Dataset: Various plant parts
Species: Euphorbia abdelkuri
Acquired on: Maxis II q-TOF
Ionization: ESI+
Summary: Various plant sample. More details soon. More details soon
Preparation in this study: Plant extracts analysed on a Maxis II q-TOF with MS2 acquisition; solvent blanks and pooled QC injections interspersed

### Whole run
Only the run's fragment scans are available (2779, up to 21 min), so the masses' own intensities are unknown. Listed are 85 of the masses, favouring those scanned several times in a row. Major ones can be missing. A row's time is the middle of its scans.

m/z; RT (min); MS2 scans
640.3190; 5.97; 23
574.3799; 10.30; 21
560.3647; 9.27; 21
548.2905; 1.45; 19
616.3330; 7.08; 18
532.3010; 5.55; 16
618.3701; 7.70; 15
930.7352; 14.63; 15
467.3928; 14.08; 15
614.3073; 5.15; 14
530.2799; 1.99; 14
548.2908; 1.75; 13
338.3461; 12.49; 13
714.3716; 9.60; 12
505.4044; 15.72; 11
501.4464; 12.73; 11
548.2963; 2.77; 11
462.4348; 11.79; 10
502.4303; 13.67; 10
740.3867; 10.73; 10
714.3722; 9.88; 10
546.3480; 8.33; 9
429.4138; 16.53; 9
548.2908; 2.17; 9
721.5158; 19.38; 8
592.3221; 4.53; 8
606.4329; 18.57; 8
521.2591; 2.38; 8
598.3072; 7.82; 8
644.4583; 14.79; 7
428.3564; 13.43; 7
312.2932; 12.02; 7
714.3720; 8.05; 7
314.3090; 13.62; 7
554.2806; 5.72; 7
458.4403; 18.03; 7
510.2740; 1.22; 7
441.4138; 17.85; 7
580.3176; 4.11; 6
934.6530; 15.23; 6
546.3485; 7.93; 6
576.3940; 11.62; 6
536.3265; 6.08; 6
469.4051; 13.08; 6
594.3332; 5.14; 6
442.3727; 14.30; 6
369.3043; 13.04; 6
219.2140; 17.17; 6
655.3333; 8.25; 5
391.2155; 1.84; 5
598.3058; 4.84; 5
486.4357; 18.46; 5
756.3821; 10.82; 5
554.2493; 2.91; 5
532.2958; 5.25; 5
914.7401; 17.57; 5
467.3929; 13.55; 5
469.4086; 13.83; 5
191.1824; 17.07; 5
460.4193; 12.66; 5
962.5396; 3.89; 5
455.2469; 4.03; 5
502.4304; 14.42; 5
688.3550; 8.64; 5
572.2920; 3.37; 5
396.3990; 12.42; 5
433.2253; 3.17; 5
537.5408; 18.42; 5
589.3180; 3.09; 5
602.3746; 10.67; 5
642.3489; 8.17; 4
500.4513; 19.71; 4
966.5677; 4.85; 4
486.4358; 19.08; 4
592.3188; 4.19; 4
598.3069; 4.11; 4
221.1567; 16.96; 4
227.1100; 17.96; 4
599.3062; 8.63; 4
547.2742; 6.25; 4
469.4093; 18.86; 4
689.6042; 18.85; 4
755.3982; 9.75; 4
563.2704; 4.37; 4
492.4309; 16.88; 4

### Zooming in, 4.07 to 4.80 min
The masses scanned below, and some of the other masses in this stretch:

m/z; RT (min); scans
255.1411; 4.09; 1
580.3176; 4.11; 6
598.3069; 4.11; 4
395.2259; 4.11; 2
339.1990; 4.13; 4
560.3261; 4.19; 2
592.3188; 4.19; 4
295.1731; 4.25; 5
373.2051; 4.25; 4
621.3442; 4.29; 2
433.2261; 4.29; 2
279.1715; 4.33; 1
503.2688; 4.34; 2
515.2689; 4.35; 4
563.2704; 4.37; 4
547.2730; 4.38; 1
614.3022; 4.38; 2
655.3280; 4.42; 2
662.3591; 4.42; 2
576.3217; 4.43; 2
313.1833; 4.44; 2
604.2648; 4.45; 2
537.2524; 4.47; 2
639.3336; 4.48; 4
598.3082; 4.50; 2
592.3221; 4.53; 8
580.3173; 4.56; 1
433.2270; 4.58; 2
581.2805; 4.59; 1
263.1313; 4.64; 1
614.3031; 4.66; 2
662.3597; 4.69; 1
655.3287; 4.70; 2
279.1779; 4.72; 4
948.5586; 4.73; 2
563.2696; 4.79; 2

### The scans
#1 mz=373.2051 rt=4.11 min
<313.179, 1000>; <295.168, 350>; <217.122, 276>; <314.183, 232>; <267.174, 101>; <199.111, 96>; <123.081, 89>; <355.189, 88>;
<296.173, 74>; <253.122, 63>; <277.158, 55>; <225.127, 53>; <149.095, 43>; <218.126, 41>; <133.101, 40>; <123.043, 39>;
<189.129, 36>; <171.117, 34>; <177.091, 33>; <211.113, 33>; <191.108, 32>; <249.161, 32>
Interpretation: Ion C22H29O5+, likely [M+H]+ of C22H28O5; structure open.
Assigned peaks:
  123.081 C8H11O+
  149.095 C10H13O+
  199.111 C14H15O+
  217.122 C14H17O2+
  225.127 C16H17O+
  253.122 C17H17O2+
  267.174 C19H23O+
  277.158 C20H21O+
  355.189 C22H27O4+

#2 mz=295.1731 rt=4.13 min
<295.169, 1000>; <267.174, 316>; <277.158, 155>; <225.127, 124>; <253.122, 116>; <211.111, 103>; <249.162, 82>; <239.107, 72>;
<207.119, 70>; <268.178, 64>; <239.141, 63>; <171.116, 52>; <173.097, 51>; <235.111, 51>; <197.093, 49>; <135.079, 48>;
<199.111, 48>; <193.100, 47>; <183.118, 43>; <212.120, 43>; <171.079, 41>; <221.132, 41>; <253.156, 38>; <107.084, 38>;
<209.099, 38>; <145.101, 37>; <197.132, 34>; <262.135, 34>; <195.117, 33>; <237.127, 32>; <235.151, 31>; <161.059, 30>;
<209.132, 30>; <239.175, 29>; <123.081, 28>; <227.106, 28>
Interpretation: Ion formula probably C20H23O2+.
Assigned peaks:
  107.084 C8H11+
  123.081 C8H11O+
  135.079 C9H11O+
  145.101 C11H13+
  161.059 C10H9O2+
  171.079 C12H11O+
  171.116 C13H15+
  173.097 C12H13O+
  183.118 C14H15+
  193.100 C15H13+
  195.117 C15H15+
  197.132 C15H17+
  199.111 C14H15O+
  207.119 C16H15+
  209.132 C16H17+
  211.111 C15H15O+
  221.132 C17H17+
  225.127 C16H17O+
  227.106 C15H15O2+
  235.111 C17H15O+
  237.127 C17H17O+
  239.107 C16H15O2+
  239.141 C17H19O+
  249.162 C19H21+
  253.122 C17H17O2+
  253.156 C18H21O+
  267.174 C19H23O+
  277.158 C20H21O+

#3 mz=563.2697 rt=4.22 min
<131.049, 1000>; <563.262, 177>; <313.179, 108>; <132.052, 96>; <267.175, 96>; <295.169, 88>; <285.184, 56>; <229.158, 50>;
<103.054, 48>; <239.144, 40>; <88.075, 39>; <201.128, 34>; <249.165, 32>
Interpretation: Ion formula C33H39O8+; adduct and structure open.
Assigned peaks:
  103.054 C8H7+
  131.049 C9H7O+
  229.158 C16H21O+
  267.175 C19H23O+
  285.184 C19H25O2+
  563.262 C33H39O8+ (precursor)

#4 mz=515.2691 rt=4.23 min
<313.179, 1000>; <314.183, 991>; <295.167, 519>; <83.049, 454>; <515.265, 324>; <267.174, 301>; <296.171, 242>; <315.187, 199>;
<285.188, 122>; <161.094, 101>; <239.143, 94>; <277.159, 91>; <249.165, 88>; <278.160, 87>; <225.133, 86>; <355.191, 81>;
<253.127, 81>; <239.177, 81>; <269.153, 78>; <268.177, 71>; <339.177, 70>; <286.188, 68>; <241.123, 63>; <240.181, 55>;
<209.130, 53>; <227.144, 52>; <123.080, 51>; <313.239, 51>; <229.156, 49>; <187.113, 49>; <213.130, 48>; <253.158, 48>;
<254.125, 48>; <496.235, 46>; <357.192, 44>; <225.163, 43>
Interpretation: Ion formula probably C29H39O8+. This scan alone may not settle the call.
Assigned peaks:
  83.049 C5H7O+
  123.080 C8H11O+
  187.113 C13H15O+
  209.130 C16H17+
  225.133 C9H21O6+
  225.163 C17H21+
  227.144 C16H19O+
  229.156 C16H21O+
  239.143 C17H19O+
  239.177 C18H23+
  241.123 C16H17O2+
  249.165 C19H21+
  253.127 C10H21O7+
  253.158 C18H21O+
  267.174 C19H23O+
  269.153 C18H21O2+
  277.159 C20H21O+
  313.239 C18H33O4+
  339.177 C18H27O6+
  355.191 C22H27O4+
  357.192 C18H29O7+
  515.265 C29H39O8+ (precursor)

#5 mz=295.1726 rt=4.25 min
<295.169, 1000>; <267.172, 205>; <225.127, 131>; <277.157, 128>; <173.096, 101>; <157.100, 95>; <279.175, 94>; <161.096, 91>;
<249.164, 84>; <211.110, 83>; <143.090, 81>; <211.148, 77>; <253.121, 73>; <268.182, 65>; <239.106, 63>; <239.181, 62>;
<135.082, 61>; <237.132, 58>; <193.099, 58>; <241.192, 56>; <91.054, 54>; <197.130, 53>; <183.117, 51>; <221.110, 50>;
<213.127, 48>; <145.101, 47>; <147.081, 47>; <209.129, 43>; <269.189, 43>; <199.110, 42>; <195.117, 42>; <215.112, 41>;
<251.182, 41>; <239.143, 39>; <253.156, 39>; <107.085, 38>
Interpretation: Ion formula probably C20H23O2+. This scan alone may not settle the call.
Assigned peaks:
  91.054 C7H7+
  107.085 C8H11+
  135.082 C9H11O+
  145.101 C11H13+
  147.081 C10H11O+
  157.100 C12H13+
  161.096 C11H13O+
  173.096 C12H13O+
  183.117 C14H15+
  193.099 C15H13+
  195.117 C15H15+
  197.130 C15H17+
  199.110 C14H15O+
  211.110 C15H15O+
  211.148 C16H19+
  213.127 C15H17O+
  225.127 C16H17O+
  239.106 C16H15O2+
  239.143 C17H19O+
  239.181 C18H23+
  249.164 C19H21+
  253.121 C17H17O2+
  253.156 C18H21O+
  267.172 C19H23O+
  277.157 C20H21O+

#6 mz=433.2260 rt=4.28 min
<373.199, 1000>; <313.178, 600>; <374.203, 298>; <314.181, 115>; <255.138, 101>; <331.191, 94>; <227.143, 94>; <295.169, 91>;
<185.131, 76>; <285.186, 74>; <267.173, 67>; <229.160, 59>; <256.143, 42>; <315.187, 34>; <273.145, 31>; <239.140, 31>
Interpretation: Ion C24H33O7+, likely [M+H]+ of C24H32O7; structure open.
Assigned peaks:
  185.131 C14H17+
  227.143 C16H19O+
  229.160 C16H21O+
  255.138 C17H19O2+
  267.173 C19H23O+
  285.186 C19H25O2+
  331.191 C20H27O4+
  373.199 C22H29O5+

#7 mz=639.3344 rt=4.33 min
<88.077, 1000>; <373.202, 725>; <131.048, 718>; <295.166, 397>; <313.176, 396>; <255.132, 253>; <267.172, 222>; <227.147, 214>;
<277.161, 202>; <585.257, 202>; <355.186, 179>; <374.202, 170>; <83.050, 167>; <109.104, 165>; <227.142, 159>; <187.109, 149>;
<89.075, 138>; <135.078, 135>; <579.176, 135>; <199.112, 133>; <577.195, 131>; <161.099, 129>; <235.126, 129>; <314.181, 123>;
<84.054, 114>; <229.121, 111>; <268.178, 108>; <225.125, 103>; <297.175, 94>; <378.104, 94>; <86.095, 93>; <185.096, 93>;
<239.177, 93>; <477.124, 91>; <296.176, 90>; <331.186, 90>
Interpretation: Low-mass fragments fit 88.077 C4H10NO+, 86.095 C5H12N+, 84.054 C3H6N3+.

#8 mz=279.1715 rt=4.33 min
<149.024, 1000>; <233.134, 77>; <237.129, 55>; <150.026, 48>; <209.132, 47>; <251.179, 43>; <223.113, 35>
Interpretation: Ion formula probably C20H23O+. Possibly formed in the source. Much of the strong signal is not assigned to this ion.

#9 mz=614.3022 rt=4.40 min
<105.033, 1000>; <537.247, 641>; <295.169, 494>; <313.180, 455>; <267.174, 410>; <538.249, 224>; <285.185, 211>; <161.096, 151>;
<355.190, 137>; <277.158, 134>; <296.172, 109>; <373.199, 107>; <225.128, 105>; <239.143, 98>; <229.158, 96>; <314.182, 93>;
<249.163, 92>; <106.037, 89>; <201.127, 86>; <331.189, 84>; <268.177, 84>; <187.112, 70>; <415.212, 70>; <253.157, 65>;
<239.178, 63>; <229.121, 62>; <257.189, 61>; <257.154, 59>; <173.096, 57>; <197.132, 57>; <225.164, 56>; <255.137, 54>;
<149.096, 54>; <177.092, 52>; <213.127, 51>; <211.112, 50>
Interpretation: Ion C33H44NO10+, likely [M+NH4]+ of C33H40O10; structure open.
Assigned peaks:
  105.033 C7H5O+
  149.096 C10H13O+
  161.096 C11H13O+
  173.096 C12H13O+
  177.092 C11H13O2+
  187.112 C13H15O+
  197.132 C15H17+
  201.127 C14H17O+
  211.112 C15H15O+
  213.127 C15H17O+
  225.128 C16H17O+
  225.164 C17H21+
  229.121 C15H17O2+
  229.158 C16H21O+
  239.143 C17H19O+
  239.178 C18H23+
  249.163 C19H21+
  253.157 C18H21O+
  255.137 C17H19O2+
  257.154 C17H21O2+
  257.189 C18H25O+
  267.174 C19H23O+
  277.158 C20H21O+
  285.185 C19H25O2+
  331.189 C20H27O4+
  355.190 C22H27O4+
  373.199 C22H29O5+
  415.212 C24H31O6+
  537.247 C31H37O8+

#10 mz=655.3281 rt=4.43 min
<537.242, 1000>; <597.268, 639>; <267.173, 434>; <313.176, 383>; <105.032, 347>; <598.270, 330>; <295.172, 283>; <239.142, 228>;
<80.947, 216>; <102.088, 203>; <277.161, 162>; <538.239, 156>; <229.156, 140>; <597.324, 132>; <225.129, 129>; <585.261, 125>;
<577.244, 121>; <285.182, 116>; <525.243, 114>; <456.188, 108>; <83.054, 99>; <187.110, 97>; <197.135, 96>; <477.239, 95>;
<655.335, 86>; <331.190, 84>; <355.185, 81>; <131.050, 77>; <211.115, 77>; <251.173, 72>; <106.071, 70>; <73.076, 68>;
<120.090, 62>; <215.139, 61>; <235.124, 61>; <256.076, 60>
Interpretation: Low-mass fragments fit 73.076 C3H9N2+.

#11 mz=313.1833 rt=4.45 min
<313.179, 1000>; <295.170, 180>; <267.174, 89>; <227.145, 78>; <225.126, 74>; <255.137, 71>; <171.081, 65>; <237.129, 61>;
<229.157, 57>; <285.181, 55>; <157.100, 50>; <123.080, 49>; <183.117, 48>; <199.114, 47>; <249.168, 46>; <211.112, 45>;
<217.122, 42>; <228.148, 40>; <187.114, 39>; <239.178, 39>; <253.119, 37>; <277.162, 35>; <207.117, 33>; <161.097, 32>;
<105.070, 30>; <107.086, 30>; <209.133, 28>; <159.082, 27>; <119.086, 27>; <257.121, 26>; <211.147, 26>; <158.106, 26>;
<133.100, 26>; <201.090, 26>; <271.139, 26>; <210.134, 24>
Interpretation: Ion formula probably C20H25O3+. This scan alone may not settle the call.
Assigned peaks:
  105.070 C8H9+
  107.086 C8H11+
  119.086 C9H11+
  123.080 C8H11O+
  133.100 C10H13+
  157.100 C12H13+
  161.097 C11H13O+
  171.081 C12H11O+
  183.117 C14H15+
  201.090 C13H13O2+
  207.117 C16H15+
  209.133 C16H17+
  211.112 C15H15O+
  211.147 C16H19+
  217.122 C14H17O2+
  225.126 C16H17O+
  229.157 C16H21O+
  237.129 C17H17O+
  239.178 C18H23+
  253.119 C17H17O2+
  255.137 C17H19O2+
  267.174 C19H23O+

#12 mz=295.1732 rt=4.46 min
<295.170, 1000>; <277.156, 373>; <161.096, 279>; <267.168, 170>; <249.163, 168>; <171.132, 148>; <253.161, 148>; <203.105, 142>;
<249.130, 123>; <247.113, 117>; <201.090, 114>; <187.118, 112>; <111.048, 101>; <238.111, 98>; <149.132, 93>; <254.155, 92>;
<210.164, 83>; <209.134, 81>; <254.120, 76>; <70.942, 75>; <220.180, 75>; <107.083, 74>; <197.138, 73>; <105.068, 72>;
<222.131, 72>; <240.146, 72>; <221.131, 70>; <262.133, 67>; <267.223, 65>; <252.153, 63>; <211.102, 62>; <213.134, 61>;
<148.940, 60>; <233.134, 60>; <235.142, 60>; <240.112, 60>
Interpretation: Mass differences fit C2H2O to 253.161, C2H6O to 249.130.

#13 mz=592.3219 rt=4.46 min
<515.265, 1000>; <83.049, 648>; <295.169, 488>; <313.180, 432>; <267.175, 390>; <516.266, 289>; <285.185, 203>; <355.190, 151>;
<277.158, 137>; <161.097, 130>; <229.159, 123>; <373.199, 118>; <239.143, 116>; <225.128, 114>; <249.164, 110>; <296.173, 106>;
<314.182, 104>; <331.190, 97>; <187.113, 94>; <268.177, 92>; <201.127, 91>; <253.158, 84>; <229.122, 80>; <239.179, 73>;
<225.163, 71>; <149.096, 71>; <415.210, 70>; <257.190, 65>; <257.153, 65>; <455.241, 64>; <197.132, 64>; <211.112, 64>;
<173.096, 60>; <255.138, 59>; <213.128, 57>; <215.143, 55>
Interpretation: Ranked ion formulas (unconfirmed): C28H51NO10P+ 0.12.

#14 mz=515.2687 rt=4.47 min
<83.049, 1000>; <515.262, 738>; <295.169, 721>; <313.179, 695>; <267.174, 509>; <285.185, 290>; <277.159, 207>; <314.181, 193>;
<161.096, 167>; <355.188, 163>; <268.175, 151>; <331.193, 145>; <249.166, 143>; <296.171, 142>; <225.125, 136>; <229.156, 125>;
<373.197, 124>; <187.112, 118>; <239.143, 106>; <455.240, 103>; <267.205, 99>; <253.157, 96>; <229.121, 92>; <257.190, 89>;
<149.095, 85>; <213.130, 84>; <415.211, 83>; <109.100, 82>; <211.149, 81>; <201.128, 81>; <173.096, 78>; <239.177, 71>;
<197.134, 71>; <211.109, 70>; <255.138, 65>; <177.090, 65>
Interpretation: Ion formula probably C29H39O8+.
Assigned peaks:
  83.049 C5H7O+
  109.100 C8H13+
  149.095 C10H13O+
  161.096 C11H13O+
  173.096 C12H13O+
  177.090 C11H13O2+
  187.112 C13H15O+
  197.134 C15H17+
  201.128 C14H17O+
  211.109 C15H15O+
  211.149 C16H19+
  225.125 C16H17O+
  229.121 C15H17O2+
  229.156 C16H21O+
  239.143 C17H19O+
  239.177 C18H23+
  249.166 C19H21+
  253.157 C18H21O+
  255.138 C17H19O2+
  257.190 C18H25O+
  267.174 C19H23O+
  277.159 C20H21O+
  285.185 C19H25O2+
  331.193 C20H27O4+
  355.188 C22H27O4+
  373.197 C22H29O5+
  415.211 C24H31O6+
  455.240 C27H35O6+
  515.262 C29H39O8+ (precursor)

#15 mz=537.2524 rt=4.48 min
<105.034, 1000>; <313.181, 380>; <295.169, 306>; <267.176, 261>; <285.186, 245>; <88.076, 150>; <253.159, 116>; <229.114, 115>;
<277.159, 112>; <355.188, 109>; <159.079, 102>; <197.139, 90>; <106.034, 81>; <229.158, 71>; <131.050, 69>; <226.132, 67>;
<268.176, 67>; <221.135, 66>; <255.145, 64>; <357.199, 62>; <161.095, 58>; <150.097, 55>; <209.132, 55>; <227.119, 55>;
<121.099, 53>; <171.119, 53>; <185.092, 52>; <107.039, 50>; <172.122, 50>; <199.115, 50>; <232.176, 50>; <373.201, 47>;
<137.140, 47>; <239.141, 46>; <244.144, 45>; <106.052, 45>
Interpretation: Ion formula probably C31H37O8+. This scan alone may not settle the call.
Assigned peaks:
  105.034 C7H5O+
  131.050 C9H7O+
  159.079 C11H11O+
  161.095 C11H13O+
  209.132 C16H17+
  221.135 C10H21O5+
  229.158 C16H21O+
  239.141 C17H19O+
  253.159 C18H21O+
  255.145 C10H23O7+
  267.176 C19H23O+
  277.159 C20H21O+
  285.186 C19H25O2+
  355.188 C22H27O4+
  373.201 C22H29O5+

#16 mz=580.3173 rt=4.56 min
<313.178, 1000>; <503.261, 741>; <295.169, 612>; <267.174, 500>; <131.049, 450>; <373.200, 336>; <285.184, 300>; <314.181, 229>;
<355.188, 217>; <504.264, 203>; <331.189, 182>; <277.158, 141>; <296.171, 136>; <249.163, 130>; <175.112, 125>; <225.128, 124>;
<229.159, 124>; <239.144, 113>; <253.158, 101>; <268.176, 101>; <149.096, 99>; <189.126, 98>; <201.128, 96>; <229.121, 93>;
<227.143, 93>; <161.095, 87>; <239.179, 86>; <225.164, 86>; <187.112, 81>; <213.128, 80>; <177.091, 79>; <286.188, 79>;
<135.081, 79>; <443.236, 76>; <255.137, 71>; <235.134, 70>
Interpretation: Ion C30H46NO10+, likely [M+NH4]+ of C30H42O10; structure open. Likely class: Prenol lipids.
Assigned peaks:
  131.049 C9H7O+
  135.081 C9H11O+
  149.096 C10H13O+
  161.095 C11H13O+
  175.112 C12H15O+
  177.091 C11H13O2+
  187.112 C13H15O+
  189.126 C13H17O+
  201.128 C14H17O+
  213.128 C15H17O+
  225.128 C16H17O+
  225.164 C17H21+
  227.143 C16H19O+
  229.121 C15H17O2+
  229.159 C16H21O+
  235.134 C14H19O3+
  239.144 C17H19O+
  239.179 C18H23+
  249.163 C19H21+
  253.158 C18H21O+
  255.137 C17H19O2+
  267.174 C19H23O+
  277.158 C20H21O+
  285.184 C19H25O2+
  331.189 C20H27O4+
  355.188 C22H27O4+
  373.200 C22H29O5+
  503.261 C28H39O8+

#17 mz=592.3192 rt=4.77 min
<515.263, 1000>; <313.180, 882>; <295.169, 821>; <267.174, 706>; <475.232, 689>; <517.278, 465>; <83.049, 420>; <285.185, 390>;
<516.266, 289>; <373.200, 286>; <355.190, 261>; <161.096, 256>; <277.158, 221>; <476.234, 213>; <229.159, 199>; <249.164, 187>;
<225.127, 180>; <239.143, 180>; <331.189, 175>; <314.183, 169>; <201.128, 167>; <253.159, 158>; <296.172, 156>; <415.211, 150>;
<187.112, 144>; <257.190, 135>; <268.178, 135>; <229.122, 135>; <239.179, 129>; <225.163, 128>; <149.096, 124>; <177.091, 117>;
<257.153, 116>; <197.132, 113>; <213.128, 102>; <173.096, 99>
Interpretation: Ion C31H46NO10+, likely [M+NH4]+ of C31H42O10; structure open.
Assigned peaks:
  83.049 C5H7O+
  149.096 C10H13O+
  161.096 C11H13O+
  173.096 C12H13O+
  177.091 C11H13O2+
  187.112 C13H15O+
  197.132 C15H17+
  201.128 C14H17O+
  213.128 C15H17O+
  225.127 C16H17O+
  225.163 C17H21+
  229.122 C15H17O2+
  229.159 C16H21O+
  239.143 C17H19O+
  239.179 C18H23+
  249.164 C19H21+
  253.159 C18H21O+
  257.153 C17H21O2+
  257.190 C18H25O+
  267.174 C19H23O+
  277.158 C20H21O+
  285.185 C19H25O2+
  331.189 C20H27O4+
  355.190 C22H27O4+
  373.200 C22H29O5+
  415.211 C24H31O6+
  475.232 C26H35O8+
  515.263 C29H39O8+
  517.278 C29H41O8+

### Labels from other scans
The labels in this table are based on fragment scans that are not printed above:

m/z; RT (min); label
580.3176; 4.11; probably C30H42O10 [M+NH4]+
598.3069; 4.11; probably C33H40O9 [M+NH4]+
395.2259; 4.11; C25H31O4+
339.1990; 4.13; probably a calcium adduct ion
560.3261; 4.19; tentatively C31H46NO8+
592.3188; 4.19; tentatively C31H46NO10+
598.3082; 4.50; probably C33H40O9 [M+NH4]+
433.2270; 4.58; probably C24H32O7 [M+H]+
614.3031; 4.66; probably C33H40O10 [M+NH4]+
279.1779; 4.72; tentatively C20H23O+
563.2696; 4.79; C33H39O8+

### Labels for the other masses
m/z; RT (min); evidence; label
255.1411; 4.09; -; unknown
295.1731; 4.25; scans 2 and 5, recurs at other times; tentatively C20H23O2+ (perhaps background, or a peak's tail)
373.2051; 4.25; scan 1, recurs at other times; probably C22H28O5 [M+H]+ (perhaps background, or a peak's tail)
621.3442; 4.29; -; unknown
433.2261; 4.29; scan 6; probably C24H32O7 [M+H]+
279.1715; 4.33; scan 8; tentatively C20H23O+ (the spectrum may be mixed)
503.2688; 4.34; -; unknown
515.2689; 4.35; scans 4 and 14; tentatively C29H39O8+
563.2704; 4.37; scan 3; C33H39O8+
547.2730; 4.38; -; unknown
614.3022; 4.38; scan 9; probably C33H40O10 [M+NH4]+
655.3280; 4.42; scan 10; unknown
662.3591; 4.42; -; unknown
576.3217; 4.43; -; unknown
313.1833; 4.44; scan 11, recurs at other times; tentatively C20H25O3+ (perhaps background, or a peak's tail)
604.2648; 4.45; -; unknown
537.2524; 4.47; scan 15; tentatively C31H37O8+
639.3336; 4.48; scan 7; unknown
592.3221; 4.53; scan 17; probably C31H42O10 [M+NH4]+
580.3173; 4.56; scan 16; probably C30H42O10 [M+NH4]+
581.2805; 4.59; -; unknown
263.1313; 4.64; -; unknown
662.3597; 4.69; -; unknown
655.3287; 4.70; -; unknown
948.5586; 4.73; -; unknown